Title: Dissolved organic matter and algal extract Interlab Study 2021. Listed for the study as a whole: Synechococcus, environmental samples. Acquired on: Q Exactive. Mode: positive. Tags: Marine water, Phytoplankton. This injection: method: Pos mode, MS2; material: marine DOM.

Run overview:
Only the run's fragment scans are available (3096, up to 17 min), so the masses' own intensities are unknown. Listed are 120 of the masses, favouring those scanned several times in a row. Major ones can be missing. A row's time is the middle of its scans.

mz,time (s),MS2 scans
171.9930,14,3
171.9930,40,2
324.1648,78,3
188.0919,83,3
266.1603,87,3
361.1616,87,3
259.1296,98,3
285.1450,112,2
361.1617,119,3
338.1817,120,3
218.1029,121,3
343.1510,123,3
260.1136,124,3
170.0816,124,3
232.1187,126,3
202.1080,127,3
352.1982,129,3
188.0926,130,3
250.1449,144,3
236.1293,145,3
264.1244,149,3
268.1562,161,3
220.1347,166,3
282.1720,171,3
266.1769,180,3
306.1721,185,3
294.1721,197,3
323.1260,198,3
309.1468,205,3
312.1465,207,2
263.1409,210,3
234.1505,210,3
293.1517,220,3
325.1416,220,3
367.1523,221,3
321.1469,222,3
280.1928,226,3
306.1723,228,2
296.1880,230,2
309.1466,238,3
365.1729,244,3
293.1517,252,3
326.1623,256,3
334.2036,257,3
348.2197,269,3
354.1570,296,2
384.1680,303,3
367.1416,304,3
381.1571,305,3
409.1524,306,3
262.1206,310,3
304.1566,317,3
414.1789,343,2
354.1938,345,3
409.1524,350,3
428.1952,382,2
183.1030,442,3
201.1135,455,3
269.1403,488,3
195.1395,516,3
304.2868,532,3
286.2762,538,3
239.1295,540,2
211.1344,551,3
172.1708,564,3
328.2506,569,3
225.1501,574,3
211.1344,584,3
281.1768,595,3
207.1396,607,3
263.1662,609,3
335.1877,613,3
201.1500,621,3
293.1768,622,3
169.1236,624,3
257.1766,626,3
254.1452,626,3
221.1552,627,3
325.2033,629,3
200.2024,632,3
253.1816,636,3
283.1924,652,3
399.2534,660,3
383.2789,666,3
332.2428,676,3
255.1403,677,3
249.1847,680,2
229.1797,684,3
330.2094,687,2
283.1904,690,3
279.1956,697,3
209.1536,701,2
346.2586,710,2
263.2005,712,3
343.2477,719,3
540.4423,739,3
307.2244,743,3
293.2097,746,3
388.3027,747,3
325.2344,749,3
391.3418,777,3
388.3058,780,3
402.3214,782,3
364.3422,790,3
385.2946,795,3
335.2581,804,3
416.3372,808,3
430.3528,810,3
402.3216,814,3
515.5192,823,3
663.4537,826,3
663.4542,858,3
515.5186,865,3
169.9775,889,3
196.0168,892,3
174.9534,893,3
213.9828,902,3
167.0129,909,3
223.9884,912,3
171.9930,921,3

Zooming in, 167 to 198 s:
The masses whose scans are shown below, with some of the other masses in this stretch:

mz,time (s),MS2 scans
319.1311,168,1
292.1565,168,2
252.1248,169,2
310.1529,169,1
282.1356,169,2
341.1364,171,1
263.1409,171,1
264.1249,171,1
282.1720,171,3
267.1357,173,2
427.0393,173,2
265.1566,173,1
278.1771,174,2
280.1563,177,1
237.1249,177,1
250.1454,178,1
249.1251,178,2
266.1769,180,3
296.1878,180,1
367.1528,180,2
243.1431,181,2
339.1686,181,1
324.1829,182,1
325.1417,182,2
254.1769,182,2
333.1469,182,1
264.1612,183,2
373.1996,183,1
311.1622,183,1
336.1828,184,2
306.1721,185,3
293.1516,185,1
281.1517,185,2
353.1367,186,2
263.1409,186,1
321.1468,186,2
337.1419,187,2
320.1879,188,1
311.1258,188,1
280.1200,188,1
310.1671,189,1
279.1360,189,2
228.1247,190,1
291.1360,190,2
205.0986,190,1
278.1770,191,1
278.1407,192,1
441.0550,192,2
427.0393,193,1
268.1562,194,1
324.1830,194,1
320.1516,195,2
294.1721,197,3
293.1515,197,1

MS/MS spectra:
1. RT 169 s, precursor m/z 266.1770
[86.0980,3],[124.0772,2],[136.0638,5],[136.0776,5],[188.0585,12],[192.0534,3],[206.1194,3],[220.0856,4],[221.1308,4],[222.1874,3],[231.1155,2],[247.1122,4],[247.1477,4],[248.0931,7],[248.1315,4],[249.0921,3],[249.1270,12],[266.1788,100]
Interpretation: Likely formula C15H23NO3 ([M+H]+, ion C15H24NO3+).

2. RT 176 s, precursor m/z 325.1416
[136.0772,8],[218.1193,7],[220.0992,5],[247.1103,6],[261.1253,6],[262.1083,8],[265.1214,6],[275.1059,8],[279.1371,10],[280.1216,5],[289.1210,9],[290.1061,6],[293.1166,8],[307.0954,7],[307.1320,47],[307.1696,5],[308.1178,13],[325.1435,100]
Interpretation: Likely formula C15H20N2O6 ([M+H]+, ion C15H21N2O6+).
Peaks: 136.0772 = C8H10NO+ | 218.1193 = C13H16NO2+ | 220.0992 = C12H14NO3+ | 247.1103 = C13H15N2O3+ | 261.1253 = C14H17N2O3+ | 265.1214 = C13H17N2O4+ | 275.1059 = C14H15N2O4+ | 279.1371 = C14H19N2O4+ | 280.1216 = C14H18NO5+ | 289.1210 = C15H17N2O4+ | 290.1061 = C15H16NO5+ | 293.1166 = C14H17N2O5+ | 307.1320 = C15H19N2O5+ | 308.1178 = C15H18NO6+ | 325.1435 = C15H21N2O6+ (precursor)

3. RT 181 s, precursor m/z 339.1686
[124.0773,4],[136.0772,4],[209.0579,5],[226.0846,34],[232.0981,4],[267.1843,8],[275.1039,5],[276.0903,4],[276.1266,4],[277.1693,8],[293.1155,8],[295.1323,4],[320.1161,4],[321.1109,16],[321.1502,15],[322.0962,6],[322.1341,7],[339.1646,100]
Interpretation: By mass alone: 136.0772 C8H10NO+, 124.0773 C7H10NO+. No confident formula. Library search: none.

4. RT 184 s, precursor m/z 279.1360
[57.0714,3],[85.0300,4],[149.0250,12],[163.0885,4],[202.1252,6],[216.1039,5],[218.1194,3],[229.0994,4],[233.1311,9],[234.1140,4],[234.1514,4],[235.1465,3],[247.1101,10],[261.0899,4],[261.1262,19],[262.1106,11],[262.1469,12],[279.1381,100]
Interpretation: Tentative composition C14H19N2O4+.
Peaks: 57.0714 = C4H9+ | 85.0300 = C4H5O2+ | 149.0250 = C8H5O3+ | 163.0885 = C9H11N2O+ | 202.1252 = C13H16NO+ | 216.1039 = C13H14NO2+ | 218.1194 = C13H16NO2+ | 229.0994 = C13H13N2O2+ | 233.1311 = C13H17N2O2+ | 234.1140 = C13H16NO3+ | 235.1465 = C13H19N2O2+ | 247.1101 = C13H15N2O3+ | 261.1262 = C14H17N2O3+ | 262.1106 = C14H16NO4+ | 279.1381 = C14H19N2O4+ (precursor)

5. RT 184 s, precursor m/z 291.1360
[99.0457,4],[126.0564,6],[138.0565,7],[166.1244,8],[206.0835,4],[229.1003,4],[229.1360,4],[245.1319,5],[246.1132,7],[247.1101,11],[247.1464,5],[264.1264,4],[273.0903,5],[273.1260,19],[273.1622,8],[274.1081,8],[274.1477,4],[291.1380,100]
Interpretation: Likely formula C15H18N2O4 ([M+H]+, ion C15H19N2O4+).
Peaks: 99.0457 = C5H7O2+ | 126.0564 = C6H8NO2+ | 138.0565 = C7H8NO2+ | 166.1244 = C10H16NO+ | 206.0835 = C11H12NO3+ | 229.1003 = C13H13N2O2+ | 229.1360 = C14H17N2O+ | 245.1319 = C14H17N2O2+ | 247.1101 = C13H15N2O3+ | 247.1464 = C14H19N2O2+ | 264.1264 = C14H18NO4+ | 273.1260 = C15H17N2O3+ | 291.1380 = C15H19N2O4+ (precursor)

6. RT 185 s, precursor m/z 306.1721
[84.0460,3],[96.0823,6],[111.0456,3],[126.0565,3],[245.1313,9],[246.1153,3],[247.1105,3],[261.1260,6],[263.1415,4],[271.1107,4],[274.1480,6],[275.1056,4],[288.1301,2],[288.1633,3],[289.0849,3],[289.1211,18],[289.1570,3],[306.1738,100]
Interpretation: Tentative composition C17H24NO4+. The call may need more than this one scan.

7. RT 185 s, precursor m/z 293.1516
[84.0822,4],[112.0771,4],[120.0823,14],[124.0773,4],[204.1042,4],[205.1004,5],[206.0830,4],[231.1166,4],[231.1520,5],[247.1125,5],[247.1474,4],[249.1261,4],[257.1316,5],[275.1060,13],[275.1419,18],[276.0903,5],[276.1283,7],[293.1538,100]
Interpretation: Likely formula C15H20N2O4 ([M+H]+, ion C15H21N2O4+).
Possible structures for C15H20N2O4 [M+H]+ (probability): Bripiodionen, CC(C)C1OC(=C2C(=O)C(CC(N)=O)N=C2O)C=CC1C 0.15 | other 0.85
Peaks: 84.0822 = C5H10N+ | 112.0771 = C6H10NO+ | 120.0823 = C8H10N+ | 124.0773 = C7H10NO+ | 204.1042 = C12H14NO2+ | 205.1004 = C11H13N2O2+ | 206.0830 = C11H12NO3+ | 231.1520 = C14H19N2O+ | 247.1474 = C14H19N2O2+ | 249.1261 = C13H17N2O3+ | 257.1316 = C15H17N2O2+ | 275.1419 = C15H19N2O3+ | 293.1538 = C15H21N2O4+ (precursor)

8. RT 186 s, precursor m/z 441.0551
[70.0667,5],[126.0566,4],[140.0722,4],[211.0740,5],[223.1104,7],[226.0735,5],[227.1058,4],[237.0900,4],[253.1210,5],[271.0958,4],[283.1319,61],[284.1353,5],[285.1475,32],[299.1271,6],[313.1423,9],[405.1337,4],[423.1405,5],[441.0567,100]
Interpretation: By mass alone: 140.0722 C7H10NO2+, 126.0566 C6H8NO2+. No confident formula. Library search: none.

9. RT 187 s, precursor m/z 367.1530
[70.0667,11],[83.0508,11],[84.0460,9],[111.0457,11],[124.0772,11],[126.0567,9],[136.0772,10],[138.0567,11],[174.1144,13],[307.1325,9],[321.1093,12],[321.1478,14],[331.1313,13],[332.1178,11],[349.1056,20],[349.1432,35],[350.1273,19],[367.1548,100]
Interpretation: Likely formula C17H22N2O7 ([M+H]+, ion C17H23N2O7+).
Peaks: 70.0667 = C4H8N+ | 83.0508 = C5H7O+ | 84.0460 = C4H6NO+ | 111.0457 = C6H7O2+ | 124.0772 = C7H10NO+ | 126.0567 = C6H8NO2+ | 136.0772 = C8H10NO+ | 138.0567 = C7H8NO2+ | 174.1144 = C8H16NO3+ | 307.1325 = C15H19N2O5+ | 321.1478 = C16H21N2O5+ | 331.1313 = C17H19N2O5+ | 332.1178 = C17H18NO6+ | 349.1432 = C17H21N2O6+ | 350.1273 = C17H20NO7+ | 367.1548 = C17H23N2O7+ (precursor)

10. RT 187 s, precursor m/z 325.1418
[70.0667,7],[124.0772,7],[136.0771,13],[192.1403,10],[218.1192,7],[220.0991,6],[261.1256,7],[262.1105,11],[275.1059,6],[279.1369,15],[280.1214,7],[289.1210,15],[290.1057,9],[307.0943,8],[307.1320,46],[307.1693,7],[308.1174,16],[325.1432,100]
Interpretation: Ion formula C15H21N2O6+; adduct and structure open.
Peaks: 70.0667 = C4H8N+ | 124.0772 = C7H10NO+ | 136.0771 = C8H10NO+ | 192.1403 = C12H18NO+ | 218.1192 = C13H16NO2+ | 220.0991 = C12H14NO3+ | 261.1256 = C14H17N2O3+ | 262.1105 = C14H16NO4+ | 275.1059 = C14H15N2O4+ | 279.1369 = C14H19N2O4+ | 280.1214 = C14H18NO5+ | 289.1210 = C15H17N2O4+ | 290.1057 = C15H16NO5+ | 307.1320 = C15H19N2O5+ | 308.1174 = C15H18NO6+ | 325.1432 = C15H21N2O6+ (precursor)

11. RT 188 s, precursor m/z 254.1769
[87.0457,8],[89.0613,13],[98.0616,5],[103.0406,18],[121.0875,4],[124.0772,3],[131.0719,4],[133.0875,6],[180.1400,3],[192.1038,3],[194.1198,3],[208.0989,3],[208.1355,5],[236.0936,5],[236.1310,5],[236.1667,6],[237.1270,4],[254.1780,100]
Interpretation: Likely formula C14H23NO3 ([M+H]+, ion C14H24NO3+).
Peaks: 87.0457 = C4H7O2+ | 98.0616 = C5H8NO+ | 103.0406 = C4H7O3+ | 124.0772 = C7H10NO+ | 131.0719 = C6H11O3+ | 180.1400 = C11H18NO+ | 192.1038 = C11H14NO2+ | 194.1198 = C11H16NO2+ | 208.1355 = C12H18NO2+ | 236.1667 = C14H22NO2+ | 254.1780 = C14H24NO3+ (precursor)

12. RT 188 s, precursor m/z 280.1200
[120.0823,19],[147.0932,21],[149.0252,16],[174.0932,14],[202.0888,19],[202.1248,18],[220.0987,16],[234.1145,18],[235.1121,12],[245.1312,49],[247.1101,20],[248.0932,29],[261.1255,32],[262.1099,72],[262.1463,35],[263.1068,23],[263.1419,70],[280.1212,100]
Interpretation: Likely formula C14H17NO5 ([M+H]+, ion C14H18NO5+).
Peaks: 120.0823 = C8H10N+ | 149.0252 = C8H5O3+ | 174.0932 = C11H12NO+ | 202.0888 = C12H12NO2+ | 202.1248 = C13H16NO+ | 220.0987 = C12H14NO3+ | 234.1145 = C13H16NO3+ | 248.0932 = C13H14NO4+ | 262.1099 = C14H16NO4+ | 280.1212 = C14H18NO5+ (precursor)

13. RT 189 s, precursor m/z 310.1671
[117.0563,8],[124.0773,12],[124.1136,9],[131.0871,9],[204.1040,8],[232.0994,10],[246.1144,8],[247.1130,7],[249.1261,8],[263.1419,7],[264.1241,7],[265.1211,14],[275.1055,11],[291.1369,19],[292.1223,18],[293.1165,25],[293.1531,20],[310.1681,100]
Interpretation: Reads as metal adduct ion.

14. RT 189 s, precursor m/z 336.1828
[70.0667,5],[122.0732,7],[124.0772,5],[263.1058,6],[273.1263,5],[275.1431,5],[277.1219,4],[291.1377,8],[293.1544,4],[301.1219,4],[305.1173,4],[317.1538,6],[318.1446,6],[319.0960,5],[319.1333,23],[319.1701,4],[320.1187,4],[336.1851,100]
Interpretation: By mass alone: 124.0772 C7H10NO+, 70.0667 C4H8N+. No confident formula. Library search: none.

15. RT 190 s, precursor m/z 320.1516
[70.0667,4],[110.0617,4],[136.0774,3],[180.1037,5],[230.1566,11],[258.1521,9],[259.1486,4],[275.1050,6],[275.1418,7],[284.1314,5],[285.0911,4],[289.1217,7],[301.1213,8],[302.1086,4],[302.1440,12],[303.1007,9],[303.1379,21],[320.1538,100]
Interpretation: Tentative composition C17H22NO5+.

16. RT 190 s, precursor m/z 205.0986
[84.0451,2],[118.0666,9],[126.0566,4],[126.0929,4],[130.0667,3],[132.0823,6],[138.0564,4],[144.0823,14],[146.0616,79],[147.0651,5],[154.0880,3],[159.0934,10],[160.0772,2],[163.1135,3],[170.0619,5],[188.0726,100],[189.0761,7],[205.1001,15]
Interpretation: Neutral formula C11H12N2O2 ([M+H]+); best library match Tryptophan, SMILES c1cccc2[nH]cc(CC(N)C(=O)O)c12. The isomer O=C(O)CNCc1c[nH]c2ccccc12 fits about as well. Belongs to Indoles and derivatives.
Peaks: 118.0666 = C8H8N+ | 130.0667 = C9H8N+ | 132.0823 = C9H10N+ | 144.0823 = C10H10N+ | 146.0616 = C9H8NO+ | 159.0934 = C10H11N2+ | 160.0772 = C10H10NO+ | 170.0619 = C11H8NO+ | 188.0726 = C11H10NO2+ | 205.1001 = C11H13N2O2+ (precursor)

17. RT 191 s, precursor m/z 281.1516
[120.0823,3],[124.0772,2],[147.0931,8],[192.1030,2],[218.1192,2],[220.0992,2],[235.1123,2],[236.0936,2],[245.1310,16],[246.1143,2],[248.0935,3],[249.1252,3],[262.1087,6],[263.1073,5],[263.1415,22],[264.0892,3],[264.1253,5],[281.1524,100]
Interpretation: Ion formula C14H21N2O4+; adduct and structure open.
Peaks: 120.0823 = C8H10N+ | 124.0772 = C7H10NO+ | 147.0931 = C9H11N2+ | 218.1192 = C13H16NO2+ | 220.0992 = C12H14NO3+ | 236.0936 = C12H14NO4+ | 245.1310 = C14H17N2O2+ | 246.1143 = C14H16NO3+ | 249.1252 = C13H17N2O3+ | 263.1415 = C14H19N2O3+ | 264.1253 = C14H18NO4+ | 281.1524 = C14H21N2O4+ (precursor)

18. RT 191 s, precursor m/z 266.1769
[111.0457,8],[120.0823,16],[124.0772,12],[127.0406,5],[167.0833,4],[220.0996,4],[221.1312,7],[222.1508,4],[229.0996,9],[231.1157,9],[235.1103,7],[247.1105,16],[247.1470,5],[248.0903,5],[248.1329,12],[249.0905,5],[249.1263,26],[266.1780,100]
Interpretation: Likely formula C15H23NO3 ([M+H]+, ion C15H24NO3+).

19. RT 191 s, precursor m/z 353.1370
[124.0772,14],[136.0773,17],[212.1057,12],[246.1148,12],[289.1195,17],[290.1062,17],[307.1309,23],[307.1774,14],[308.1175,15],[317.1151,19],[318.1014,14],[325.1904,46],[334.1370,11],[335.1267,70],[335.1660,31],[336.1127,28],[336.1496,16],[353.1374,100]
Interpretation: Tentative composition C16H21N2O7+.
Peaks: 124.0772 = C7H10NO+ | 136.0773 = C8H10NO+ | 212.1057 = C11H16O4+• | 246.1148 = C14H16NO3+ | 289.1195 = C12H19NO7+• | 290.1062 = C15H16NO5+ | 307.1309 = C15H19N2O5+ | 308.1175 = C15H18NO6+ | 317.1151 = C16H17N2O5+ | 318.1014 = C16H16NO6+ | 335.1267 = C16H19N2O6+ | 336.1127 = C16H18NO7+ | 353.1374 = C16H21N2O7+ (precursor)

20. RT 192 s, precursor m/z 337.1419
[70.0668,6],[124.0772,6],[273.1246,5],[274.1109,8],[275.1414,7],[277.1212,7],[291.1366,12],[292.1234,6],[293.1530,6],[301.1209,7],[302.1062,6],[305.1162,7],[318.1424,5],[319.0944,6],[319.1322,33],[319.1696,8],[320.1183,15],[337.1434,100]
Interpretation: Ion formula C16H21N2O6+; adduct and structure open.
Peaks: 70.0668 = C4H8N+ | 124.0772 = C7H10NO+ | 273.1246 = C12H19NO6+• | 274.1109 = C15H16NO4+ | 275.1414 = C15H19N2O3+ | 277.1212 = C14H17N2O4+ | 291.1366 = C15H19N2O4+ | 293.1530 = C15H21N2O4+ | 301.1209 = C16H17N2O4+ | 302.1062 = C16H16NO5+ | 305.1162 = C15H17N2O5+ | 319.1322 = C16H19N2O5+ | 337.1434 = C16H21N2O6+ (precursor)

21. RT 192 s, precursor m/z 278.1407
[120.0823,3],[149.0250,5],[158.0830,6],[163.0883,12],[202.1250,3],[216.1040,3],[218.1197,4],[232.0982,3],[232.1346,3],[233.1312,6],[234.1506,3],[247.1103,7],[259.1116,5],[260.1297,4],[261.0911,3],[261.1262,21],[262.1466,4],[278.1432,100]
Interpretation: Tentative composition C15H20NO4+.

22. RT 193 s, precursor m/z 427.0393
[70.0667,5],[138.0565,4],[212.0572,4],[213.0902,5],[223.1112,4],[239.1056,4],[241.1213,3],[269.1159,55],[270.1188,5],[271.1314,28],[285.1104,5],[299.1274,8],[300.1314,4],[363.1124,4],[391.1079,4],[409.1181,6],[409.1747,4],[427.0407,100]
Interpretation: By mass alone: 138.0565 C7H8NO2+, 70.0667 C4H8N+. No confident formula. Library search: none.

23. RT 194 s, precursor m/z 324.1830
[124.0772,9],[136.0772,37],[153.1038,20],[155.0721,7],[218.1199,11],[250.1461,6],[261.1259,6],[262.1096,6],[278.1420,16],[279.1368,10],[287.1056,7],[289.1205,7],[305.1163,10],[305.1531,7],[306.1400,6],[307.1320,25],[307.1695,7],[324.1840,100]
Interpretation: Neutral losses: C2H6O to 278.1420. By mass alone: 155.0721 C8H11O3+, 136.0772 C8H10NO+, 124.0772 C7H10NO+. No confident formula. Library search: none.

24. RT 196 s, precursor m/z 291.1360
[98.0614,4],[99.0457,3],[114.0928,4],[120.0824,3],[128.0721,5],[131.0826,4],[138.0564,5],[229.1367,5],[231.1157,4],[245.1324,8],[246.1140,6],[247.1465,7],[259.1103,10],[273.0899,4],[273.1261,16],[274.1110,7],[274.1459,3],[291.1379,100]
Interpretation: Ion formula C15H19N2O4+; adduct and structure open.
Peaks: 98.0614 = C5H8NO+ | 99.0457 = C5H7O2+ | 114.0928 = C6H12NO+ | 120.0824 = C8H10N+ | 128.0721 = C6H10NO2+ | 131.0826 = C5H11N2O2+ | 138.0564 = C7H8NO2+ | 229.1367 = C14H17N2O+ | 231.1157 = C13H15N2O2+ | 245.1324 = C14H17N2O2+ | 246.1140 = C14H16NO3+ | 247.1465 = C14H19N2O2+ | 259.1103 = C14H15N2O3+ | 273.1261 = C15H17N2O3+ | 274.1110 = C15H16NO4+ | 291.1379 = C15H19N2O4+ (precursor)

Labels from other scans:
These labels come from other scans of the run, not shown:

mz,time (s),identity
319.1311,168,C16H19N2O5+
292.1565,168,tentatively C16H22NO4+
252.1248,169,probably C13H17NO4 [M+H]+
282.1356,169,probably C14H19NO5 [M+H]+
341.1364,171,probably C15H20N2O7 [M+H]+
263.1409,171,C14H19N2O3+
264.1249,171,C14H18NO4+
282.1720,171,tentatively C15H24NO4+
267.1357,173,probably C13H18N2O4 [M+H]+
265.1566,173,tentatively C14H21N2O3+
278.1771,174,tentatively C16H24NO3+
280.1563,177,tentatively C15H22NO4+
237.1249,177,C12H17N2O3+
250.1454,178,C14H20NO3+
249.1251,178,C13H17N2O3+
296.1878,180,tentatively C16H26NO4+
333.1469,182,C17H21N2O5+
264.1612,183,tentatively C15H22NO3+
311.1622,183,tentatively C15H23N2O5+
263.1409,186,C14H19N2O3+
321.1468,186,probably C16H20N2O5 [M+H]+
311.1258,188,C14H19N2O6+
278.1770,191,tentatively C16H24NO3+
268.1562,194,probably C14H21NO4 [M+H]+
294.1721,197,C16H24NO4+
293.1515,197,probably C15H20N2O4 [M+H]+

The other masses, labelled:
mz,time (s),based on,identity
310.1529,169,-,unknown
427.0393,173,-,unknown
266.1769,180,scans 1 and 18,probably C15H23NO3 [M+H]+
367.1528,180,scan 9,probably C17H22N2O7 [M+H]+
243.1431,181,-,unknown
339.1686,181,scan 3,unknown
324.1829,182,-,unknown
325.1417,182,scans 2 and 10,probably C15H20N2O6 [M+H]+
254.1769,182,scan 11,probably C14H23NO3 [M+H]+
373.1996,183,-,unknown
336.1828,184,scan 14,unknown
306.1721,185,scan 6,tentatively C17H24NO4+
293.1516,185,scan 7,probably C15H20N2O4 [M+H]+
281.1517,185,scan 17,C14H21N2O4+
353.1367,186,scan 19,tentatively C16H21N2O7+
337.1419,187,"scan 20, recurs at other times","C16H21N2O6+ (perhaps background, or a peak's tail)"
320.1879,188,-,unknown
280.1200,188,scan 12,probably C14H17NO5 [M+H]+
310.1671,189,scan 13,probably a metal adduct ion
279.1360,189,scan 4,tentatively C14H19N2O4+
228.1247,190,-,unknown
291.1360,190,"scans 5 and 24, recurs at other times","probably C15H18N2O4 [M+H]+ (perhaps background, or a peak's tail)"
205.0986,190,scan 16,"putatively Tryptophan or an isomer, C11H12N2O2 [M+H]+"
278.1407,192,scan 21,tentatively C15H20NO4+
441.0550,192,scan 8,unknown
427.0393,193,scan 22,unknown
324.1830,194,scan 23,unknown
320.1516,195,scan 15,tentatively C17H22NO5+